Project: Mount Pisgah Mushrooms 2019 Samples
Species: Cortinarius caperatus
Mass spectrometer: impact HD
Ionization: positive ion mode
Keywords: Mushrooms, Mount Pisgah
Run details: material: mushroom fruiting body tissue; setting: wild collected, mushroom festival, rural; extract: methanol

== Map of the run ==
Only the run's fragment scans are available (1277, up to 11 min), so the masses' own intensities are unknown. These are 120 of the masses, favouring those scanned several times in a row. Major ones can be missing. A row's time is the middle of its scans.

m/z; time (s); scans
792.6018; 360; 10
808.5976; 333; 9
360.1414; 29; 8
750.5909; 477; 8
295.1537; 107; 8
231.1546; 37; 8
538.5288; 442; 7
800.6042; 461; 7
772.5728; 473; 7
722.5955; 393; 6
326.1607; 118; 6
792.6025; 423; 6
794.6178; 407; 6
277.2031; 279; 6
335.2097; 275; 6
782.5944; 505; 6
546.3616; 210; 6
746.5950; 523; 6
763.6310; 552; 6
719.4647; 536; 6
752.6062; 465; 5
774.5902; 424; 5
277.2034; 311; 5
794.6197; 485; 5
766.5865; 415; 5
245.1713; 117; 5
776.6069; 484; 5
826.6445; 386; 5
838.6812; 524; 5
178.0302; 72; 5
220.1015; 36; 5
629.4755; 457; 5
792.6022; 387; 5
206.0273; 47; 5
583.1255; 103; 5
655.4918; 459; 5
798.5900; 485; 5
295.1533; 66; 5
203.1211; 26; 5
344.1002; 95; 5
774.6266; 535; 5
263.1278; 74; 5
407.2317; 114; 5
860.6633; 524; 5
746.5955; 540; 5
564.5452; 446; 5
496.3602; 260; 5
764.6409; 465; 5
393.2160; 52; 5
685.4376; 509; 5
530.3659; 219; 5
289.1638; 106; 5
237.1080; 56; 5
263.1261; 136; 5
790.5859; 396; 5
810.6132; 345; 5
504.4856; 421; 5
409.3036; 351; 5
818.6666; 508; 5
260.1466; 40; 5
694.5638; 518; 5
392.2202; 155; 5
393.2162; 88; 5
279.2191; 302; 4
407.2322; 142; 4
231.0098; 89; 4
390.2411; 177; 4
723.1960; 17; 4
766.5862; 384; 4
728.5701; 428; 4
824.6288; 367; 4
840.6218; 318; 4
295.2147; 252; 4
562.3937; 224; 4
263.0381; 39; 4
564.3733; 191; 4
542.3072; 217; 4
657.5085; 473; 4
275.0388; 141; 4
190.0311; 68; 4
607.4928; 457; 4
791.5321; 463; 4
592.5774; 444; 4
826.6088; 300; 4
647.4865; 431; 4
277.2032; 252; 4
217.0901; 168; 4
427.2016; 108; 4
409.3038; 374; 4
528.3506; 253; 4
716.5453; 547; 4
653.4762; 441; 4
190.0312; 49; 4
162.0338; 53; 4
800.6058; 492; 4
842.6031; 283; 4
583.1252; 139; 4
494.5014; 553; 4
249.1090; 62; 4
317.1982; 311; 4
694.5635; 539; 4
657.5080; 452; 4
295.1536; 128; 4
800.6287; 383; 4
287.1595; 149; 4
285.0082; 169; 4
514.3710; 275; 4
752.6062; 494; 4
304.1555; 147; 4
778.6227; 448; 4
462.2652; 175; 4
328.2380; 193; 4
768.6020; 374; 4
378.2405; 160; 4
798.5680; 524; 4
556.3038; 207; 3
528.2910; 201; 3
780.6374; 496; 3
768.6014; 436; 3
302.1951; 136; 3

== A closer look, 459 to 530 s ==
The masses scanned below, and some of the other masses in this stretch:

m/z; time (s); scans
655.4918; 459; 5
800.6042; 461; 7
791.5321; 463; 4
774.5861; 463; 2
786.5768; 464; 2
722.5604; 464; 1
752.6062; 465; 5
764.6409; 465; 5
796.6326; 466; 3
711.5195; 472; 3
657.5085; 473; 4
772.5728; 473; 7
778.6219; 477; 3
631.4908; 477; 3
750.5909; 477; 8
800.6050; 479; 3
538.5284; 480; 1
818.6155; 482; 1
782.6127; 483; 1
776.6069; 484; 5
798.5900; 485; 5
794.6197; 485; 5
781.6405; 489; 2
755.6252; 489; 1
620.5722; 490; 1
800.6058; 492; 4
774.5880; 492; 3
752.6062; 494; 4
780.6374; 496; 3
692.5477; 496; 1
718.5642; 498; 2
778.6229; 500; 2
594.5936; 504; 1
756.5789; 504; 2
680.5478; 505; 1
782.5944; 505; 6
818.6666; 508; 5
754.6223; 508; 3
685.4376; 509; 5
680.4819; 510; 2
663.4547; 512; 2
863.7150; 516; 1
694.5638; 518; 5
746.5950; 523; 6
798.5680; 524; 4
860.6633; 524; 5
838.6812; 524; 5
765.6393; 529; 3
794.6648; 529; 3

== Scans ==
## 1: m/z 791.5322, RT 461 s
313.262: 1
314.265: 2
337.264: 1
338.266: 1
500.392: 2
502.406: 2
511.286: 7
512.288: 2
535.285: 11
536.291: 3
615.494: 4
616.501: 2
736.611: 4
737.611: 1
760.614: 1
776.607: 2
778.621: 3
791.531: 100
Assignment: Tentative composition C45H75O11+. Another ion of the same compound would help confirm this.

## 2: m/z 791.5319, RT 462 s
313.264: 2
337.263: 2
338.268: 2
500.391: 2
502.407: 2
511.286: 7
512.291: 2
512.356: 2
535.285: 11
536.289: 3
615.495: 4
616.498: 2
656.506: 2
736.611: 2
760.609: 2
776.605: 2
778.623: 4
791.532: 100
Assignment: Tentative composition C45H75O11+. Another ion of the same compound would help confirm this.

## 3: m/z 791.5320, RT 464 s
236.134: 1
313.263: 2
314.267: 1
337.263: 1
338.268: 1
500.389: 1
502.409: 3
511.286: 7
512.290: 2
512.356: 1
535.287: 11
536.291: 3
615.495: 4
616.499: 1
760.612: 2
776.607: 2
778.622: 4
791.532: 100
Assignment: Tentative composition C45H75O11+. Another ion of the same compound would help confirm this.

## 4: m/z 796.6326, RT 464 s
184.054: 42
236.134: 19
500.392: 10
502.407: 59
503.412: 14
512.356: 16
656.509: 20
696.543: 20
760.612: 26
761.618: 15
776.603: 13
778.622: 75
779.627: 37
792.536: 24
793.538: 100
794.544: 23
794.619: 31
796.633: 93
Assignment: Precursor loses H2O to 778.622, 2 H2O to 760.612. No formula scored well. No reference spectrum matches.

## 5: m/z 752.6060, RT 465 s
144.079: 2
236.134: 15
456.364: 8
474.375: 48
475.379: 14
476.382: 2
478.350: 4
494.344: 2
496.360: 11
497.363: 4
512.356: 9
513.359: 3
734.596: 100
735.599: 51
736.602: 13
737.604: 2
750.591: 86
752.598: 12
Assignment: Tentative composition C44H82NO8+. This spectrum alone may not be enough to confirm it.

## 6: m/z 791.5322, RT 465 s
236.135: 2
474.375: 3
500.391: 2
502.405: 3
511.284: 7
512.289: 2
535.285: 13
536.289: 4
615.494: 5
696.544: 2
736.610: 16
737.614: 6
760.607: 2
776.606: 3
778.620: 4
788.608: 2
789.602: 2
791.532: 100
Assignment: Tentative composition C45H75O11+. Another ion of the same compound would help confirm this.

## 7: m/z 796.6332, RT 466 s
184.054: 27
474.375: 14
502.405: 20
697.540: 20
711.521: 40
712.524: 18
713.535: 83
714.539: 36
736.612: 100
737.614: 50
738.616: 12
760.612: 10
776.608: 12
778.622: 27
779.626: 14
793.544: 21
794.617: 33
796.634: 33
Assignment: Precursor loses H2O to 778.622, 2 H2O to 760.612, C2H4O2 to 736.612. No formula scored well. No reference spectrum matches.

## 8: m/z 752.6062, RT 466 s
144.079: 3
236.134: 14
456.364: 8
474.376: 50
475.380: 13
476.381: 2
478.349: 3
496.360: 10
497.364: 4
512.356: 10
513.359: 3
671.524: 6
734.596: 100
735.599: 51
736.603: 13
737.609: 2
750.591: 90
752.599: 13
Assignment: Tentative composition C44H82NO8+. This spectrum alone may not be enough to confirm it.

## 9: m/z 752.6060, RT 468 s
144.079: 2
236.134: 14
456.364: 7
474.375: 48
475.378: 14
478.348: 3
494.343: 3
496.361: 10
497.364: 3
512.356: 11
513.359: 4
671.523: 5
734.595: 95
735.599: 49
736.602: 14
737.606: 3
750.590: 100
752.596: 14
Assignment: Tentative composition C44H82NO8+. This spectrum alone may not be enough to confirm it.

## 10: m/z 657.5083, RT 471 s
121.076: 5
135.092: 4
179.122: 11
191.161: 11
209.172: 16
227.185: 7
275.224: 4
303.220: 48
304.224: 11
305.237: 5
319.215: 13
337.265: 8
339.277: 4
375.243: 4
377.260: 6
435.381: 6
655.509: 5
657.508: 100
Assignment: Fragments with one fitting formula: 121.076 C7H9N2+. No formula scored well. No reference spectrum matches.

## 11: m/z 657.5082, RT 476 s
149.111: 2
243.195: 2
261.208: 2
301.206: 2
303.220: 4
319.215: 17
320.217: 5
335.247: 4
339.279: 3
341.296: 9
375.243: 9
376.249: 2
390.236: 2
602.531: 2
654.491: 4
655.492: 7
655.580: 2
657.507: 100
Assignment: Tentative composition C39H70NaO6+. This spectrum alone may not be enough to confirm it.

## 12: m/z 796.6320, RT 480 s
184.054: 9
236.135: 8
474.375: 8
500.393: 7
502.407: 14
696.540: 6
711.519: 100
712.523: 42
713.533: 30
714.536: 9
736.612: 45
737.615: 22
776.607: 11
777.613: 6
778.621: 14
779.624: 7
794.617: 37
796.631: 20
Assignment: Precursor loses H2O to 778.621, C2H4O2 to 736.612. No formula scored well. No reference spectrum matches.

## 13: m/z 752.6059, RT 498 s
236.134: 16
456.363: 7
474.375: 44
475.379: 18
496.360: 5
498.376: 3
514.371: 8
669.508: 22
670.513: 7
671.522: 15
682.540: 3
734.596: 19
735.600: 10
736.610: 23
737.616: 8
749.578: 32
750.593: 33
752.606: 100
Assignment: Tentative composition C44H82NO8+. This spectrum alone may not be enough to confirm it.

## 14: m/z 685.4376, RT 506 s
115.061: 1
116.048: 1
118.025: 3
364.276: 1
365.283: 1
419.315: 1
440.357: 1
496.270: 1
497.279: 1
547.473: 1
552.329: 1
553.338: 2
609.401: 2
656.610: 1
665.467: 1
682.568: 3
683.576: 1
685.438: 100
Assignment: Tentative composition C42H63NaO4P+. Another ion of the same compound would help confirm this.

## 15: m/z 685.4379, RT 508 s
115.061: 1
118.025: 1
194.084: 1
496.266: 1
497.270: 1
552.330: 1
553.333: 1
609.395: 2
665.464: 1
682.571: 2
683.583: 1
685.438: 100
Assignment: Tentative composition C42H63NaO4P+. Another ion of the same compound would help confirm this.

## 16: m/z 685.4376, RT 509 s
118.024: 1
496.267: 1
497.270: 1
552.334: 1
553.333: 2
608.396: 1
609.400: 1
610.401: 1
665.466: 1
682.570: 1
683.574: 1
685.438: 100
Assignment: Tentative composition C42H63NaO4P+. Another ion of the same compound would help confirm this.

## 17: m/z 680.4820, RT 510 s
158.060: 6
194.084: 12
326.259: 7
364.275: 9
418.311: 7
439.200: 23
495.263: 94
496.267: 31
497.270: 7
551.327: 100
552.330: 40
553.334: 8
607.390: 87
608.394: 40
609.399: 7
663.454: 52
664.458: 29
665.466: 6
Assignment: Likely Tris(2,4-di-tert-butylphenyl)phosphate, CC(C)(C)c1ccc(OP(=O)(Oc2ccc(C(C)(C)C)cc2C(C)(C)C)Oc2ccc(C(C)(C)C)cc2C(C)(C)C)c(C(C)(C)C)c1 (C42H63O4P, [M+NH4]+).
Annotated peaks:
m/z 158.060 C10H8NO+
m/z 418.311 C29H40NO+
m/z 495.263 C30H40O4P+
m/z 551.327 C34H48O4P+
m/z 607.390 C38H56O4P+
m/z 663.454 C42H64O4P+
m/z 664.458 C42H65O4P+•
Structure candidates for C42H63O4P [M+NH4]+, most likely first:
0.80 Tris(2,4-di-tert-butylphenyl)phosphate, CC(C)(C)c1ccc(OP(=O)(Oc2ccc(C(C)(C)C)cc2C(C)(C)C)Oc2ccc(C(C)(C)C)cc2C(C)(C)C)c(C(C)(C)C)c1
0.20 other

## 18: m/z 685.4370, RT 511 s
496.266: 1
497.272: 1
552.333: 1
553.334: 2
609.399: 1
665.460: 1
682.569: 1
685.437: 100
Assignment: Appears at about the same time as scan 17, and the two masses fit one molecule, C42H63O4P, as [M+NH4]+ there and [M+Na]+ here. That would make the ion C42H63NaO4P+.

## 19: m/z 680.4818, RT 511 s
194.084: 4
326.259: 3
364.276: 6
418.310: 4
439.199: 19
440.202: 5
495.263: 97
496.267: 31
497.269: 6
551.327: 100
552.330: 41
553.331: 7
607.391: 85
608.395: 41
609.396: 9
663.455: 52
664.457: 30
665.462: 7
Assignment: Likely Tris(2,4-di-tert-butylphenyl)phosphate, CC(C)(C)c1ccc(OP(=O)(Oc2ccc(C(C)(C)C)cc2C(C)(C)C)Oc2ccc(C(C)(C)C)cc2C(C)(C)C)c(C(C)(C)C)c1 (C42H63O4P, [M+NH4]+).

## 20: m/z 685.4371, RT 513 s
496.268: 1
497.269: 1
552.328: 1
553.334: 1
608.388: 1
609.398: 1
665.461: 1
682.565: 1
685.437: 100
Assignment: Comes out with scan 17, and the two masses fit one molecule, C42H63O4P, as [M+NH4]+ there and [M+Na]+ here. That would make the ion C42H63NaO4P+.

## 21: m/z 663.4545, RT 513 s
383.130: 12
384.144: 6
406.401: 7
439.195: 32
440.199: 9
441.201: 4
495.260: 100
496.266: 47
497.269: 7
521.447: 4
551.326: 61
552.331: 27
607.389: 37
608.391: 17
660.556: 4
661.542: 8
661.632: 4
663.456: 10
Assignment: Elutes with scan 17, and the two masses fit one molecule, C42H63O4P, as [M+NH4]+ there and [M+H]+ here. That would make the ion C42H64O4P+.

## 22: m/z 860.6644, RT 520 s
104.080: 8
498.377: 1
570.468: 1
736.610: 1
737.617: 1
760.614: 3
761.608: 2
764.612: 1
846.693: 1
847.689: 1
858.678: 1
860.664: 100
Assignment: Tentative composition C49H91NNaO9+. Another ion of the same compound would help confirm this.

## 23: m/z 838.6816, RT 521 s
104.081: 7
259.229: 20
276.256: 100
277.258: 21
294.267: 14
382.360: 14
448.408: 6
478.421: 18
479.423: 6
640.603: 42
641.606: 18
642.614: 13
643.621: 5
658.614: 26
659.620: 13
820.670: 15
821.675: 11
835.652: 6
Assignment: Tentative composition C49H92NO9+.
Annotated peaks:
m/z 259.229 C18H29N+•
m/z 382.360 C28H46+•
m/z 640.603 C43H78NO2+
m/z 658.614 C43H80NO3+
m/z 659.620 C40H83O6+
m/z 820.670 C49H90NO8+
m/z 821.675 C49H91NO8+•

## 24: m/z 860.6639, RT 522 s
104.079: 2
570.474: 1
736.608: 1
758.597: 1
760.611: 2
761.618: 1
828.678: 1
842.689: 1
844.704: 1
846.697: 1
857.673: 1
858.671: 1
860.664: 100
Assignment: Tentative composition C49H91NNaO9+. Another ion of the same compound would help confirm this.

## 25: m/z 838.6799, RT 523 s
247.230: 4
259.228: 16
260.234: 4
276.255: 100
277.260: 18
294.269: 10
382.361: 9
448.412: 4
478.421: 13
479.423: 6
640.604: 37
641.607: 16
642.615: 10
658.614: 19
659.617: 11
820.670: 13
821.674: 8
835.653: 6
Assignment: Tentative composition C49H92NO9+.

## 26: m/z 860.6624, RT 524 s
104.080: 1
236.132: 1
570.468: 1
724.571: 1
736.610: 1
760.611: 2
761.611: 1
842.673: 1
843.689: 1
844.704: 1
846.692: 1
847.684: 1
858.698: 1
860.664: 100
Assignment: Tentatively the lipid HexCer 43:3;O3 (C49H91NO9, [M+Na]+). Another ion of the same compound would help confirm this.
Annotated peaks:
m/z 570.468 C31H65NNaO6+
m/z 760.611 C46H82NO7+
m/z 860.664 C49H91NNaO9+ precursor

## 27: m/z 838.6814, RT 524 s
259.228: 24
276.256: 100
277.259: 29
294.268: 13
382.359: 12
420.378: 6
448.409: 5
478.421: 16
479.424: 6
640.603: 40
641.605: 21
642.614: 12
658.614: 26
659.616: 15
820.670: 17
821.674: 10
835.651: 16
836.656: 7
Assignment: Appears at about the same time as scan 26, and the two masses fit one molecule, C49H91NO9, as [M+Na]+ there and [M+H]+ here. So this ion is probably C49H92NO9+.

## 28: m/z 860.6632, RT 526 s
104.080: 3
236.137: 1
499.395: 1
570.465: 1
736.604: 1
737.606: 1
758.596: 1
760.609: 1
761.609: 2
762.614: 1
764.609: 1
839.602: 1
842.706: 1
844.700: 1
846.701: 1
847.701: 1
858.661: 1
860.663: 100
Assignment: Tentative composition C49H91NNaO9+. Another ion of the same compound would help confirm this.

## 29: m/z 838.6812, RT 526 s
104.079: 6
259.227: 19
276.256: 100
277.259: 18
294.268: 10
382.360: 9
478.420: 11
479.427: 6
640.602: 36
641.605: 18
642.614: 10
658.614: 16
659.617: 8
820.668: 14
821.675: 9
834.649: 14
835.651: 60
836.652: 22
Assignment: Appears at about the same time as scan 26, and together they fit one molecule, C49H91NO9, as [M+Na]+ there and [M+H]+ here. The ion is then C49H92NO9+.

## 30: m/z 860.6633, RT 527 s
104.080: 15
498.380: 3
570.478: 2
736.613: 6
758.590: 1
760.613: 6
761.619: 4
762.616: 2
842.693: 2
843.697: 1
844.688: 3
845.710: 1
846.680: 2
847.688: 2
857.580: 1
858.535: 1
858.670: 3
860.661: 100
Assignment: Tentative composition C49H91NNaO9+. Another ion of the same compound would help confirm this.

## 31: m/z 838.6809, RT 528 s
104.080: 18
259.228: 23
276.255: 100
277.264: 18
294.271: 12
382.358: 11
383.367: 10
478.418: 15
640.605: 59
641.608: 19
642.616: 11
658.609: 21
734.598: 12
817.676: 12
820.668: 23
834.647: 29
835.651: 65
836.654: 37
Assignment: Elutes with scan 26, and the two masses fit one molecule, C49H91NO9, as [M+Na]+ there and [M+H]+ here. So this ion is probably C49H92NO9+.

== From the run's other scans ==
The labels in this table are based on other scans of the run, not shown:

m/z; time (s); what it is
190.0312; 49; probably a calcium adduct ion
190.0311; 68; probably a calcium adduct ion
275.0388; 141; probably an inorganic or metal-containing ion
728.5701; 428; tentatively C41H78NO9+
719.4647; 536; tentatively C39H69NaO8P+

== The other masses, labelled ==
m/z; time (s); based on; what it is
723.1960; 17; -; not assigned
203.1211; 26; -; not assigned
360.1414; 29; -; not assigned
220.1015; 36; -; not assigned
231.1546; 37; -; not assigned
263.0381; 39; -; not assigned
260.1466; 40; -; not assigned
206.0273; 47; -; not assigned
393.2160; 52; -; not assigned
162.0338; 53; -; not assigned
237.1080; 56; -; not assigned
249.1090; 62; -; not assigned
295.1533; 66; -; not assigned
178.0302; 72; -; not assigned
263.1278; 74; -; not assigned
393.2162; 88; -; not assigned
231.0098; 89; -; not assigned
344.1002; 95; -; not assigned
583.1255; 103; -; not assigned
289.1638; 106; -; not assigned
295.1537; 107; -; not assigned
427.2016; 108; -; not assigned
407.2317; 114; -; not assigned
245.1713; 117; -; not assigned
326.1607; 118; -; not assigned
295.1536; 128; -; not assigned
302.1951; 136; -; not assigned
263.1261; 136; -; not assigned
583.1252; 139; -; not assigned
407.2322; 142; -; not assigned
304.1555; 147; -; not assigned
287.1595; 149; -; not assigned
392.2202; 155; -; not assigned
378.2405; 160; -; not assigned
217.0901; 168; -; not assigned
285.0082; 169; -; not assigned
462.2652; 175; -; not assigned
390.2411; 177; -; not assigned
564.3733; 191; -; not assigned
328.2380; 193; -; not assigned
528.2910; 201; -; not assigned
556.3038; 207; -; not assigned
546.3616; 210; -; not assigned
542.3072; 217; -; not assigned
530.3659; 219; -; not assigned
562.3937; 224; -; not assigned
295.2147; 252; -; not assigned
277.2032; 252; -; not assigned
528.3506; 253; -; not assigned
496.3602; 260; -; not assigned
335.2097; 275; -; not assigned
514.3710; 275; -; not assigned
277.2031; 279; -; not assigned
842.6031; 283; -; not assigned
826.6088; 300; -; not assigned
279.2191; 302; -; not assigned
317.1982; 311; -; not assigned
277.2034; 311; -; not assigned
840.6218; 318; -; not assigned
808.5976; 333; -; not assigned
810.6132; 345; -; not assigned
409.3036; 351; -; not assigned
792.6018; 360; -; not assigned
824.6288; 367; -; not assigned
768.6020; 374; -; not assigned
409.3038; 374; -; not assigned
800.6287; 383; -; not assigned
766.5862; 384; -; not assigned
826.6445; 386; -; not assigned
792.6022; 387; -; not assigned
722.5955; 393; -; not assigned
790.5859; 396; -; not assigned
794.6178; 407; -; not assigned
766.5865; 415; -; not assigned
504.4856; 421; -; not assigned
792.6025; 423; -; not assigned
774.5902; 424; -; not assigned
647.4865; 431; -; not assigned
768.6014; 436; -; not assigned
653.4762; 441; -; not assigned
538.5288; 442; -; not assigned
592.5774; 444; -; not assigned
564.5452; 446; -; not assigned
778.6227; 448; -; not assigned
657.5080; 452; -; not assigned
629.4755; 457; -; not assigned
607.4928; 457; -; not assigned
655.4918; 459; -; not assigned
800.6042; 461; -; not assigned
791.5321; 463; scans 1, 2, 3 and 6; tentatively C45H75O11+
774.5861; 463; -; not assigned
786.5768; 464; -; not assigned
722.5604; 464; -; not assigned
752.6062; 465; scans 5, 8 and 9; tentatively C44H82NO8+
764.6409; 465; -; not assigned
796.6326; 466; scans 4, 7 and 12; not assigned
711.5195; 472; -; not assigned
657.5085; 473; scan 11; tentatively C39H70NaO6+
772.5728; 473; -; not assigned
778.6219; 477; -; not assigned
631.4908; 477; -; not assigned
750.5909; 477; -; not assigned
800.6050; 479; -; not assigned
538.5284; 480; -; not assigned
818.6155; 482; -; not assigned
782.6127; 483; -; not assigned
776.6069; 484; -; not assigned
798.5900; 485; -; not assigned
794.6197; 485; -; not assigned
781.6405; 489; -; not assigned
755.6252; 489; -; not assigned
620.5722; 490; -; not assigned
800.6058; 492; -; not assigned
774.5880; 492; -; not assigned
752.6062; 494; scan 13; tentatively C44H82NO8+
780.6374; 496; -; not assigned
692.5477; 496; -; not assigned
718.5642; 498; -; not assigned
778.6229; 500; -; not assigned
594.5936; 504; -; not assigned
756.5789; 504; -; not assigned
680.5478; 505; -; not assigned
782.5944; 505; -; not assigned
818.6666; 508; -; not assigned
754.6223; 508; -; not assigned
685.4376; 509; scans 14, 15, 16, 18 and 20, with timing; probably [M+Na]+ of the molecule that gives 680.4819 (likely Tris(2,4-di-tert-butylphenyl)phosphate), usually a lab contaminant
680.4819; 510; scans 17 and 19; likely Tris(2,4-di-tert-butylphenyl)phosphate, C42H63O4P [M+NH4]+, usually a lab contaminant
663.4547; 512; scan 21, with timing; probably [M+H]+ of the molecule that gives 680.4819 (likely Tris(2,4-di-tert-butylphenyl)phosphate), usually a lab contaminant
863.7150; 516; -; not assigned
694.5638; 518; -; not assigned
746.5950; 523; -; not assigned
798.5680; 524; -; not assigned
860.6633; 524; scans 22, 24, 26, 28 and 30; tentatively HexCer 43:3;O3, C49H91NO9 [M+Na]+
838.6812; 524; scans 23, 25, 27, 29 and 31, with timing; probably [M+H]+ of the molecule that gives 860.6633 (tentatively HexCer 43:3;O3)
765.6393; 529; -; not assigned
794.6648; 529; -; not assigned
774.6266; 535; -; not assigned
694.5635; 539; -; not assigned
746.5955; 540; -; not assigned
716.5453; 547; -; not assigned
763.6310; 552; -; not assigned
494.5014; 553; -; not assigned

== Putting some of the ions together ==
- At 510 s, 3 masses probably come from one molecule, likely Tris(2,4-di-tert-butylphenyl)phosphate (C42H63O4P), usually a lab contaminant: 680.4819 [M+NH4]+, 663.4547 [M+H]+ and 685.4376 [M+Na]+.
- At 524 s, 2 masses probably come from one molecule, tentatively HexCer 43:3;O3 (C49H91NO9): 860.6633 [M+Na]+ and 838.6812 [M+H]+.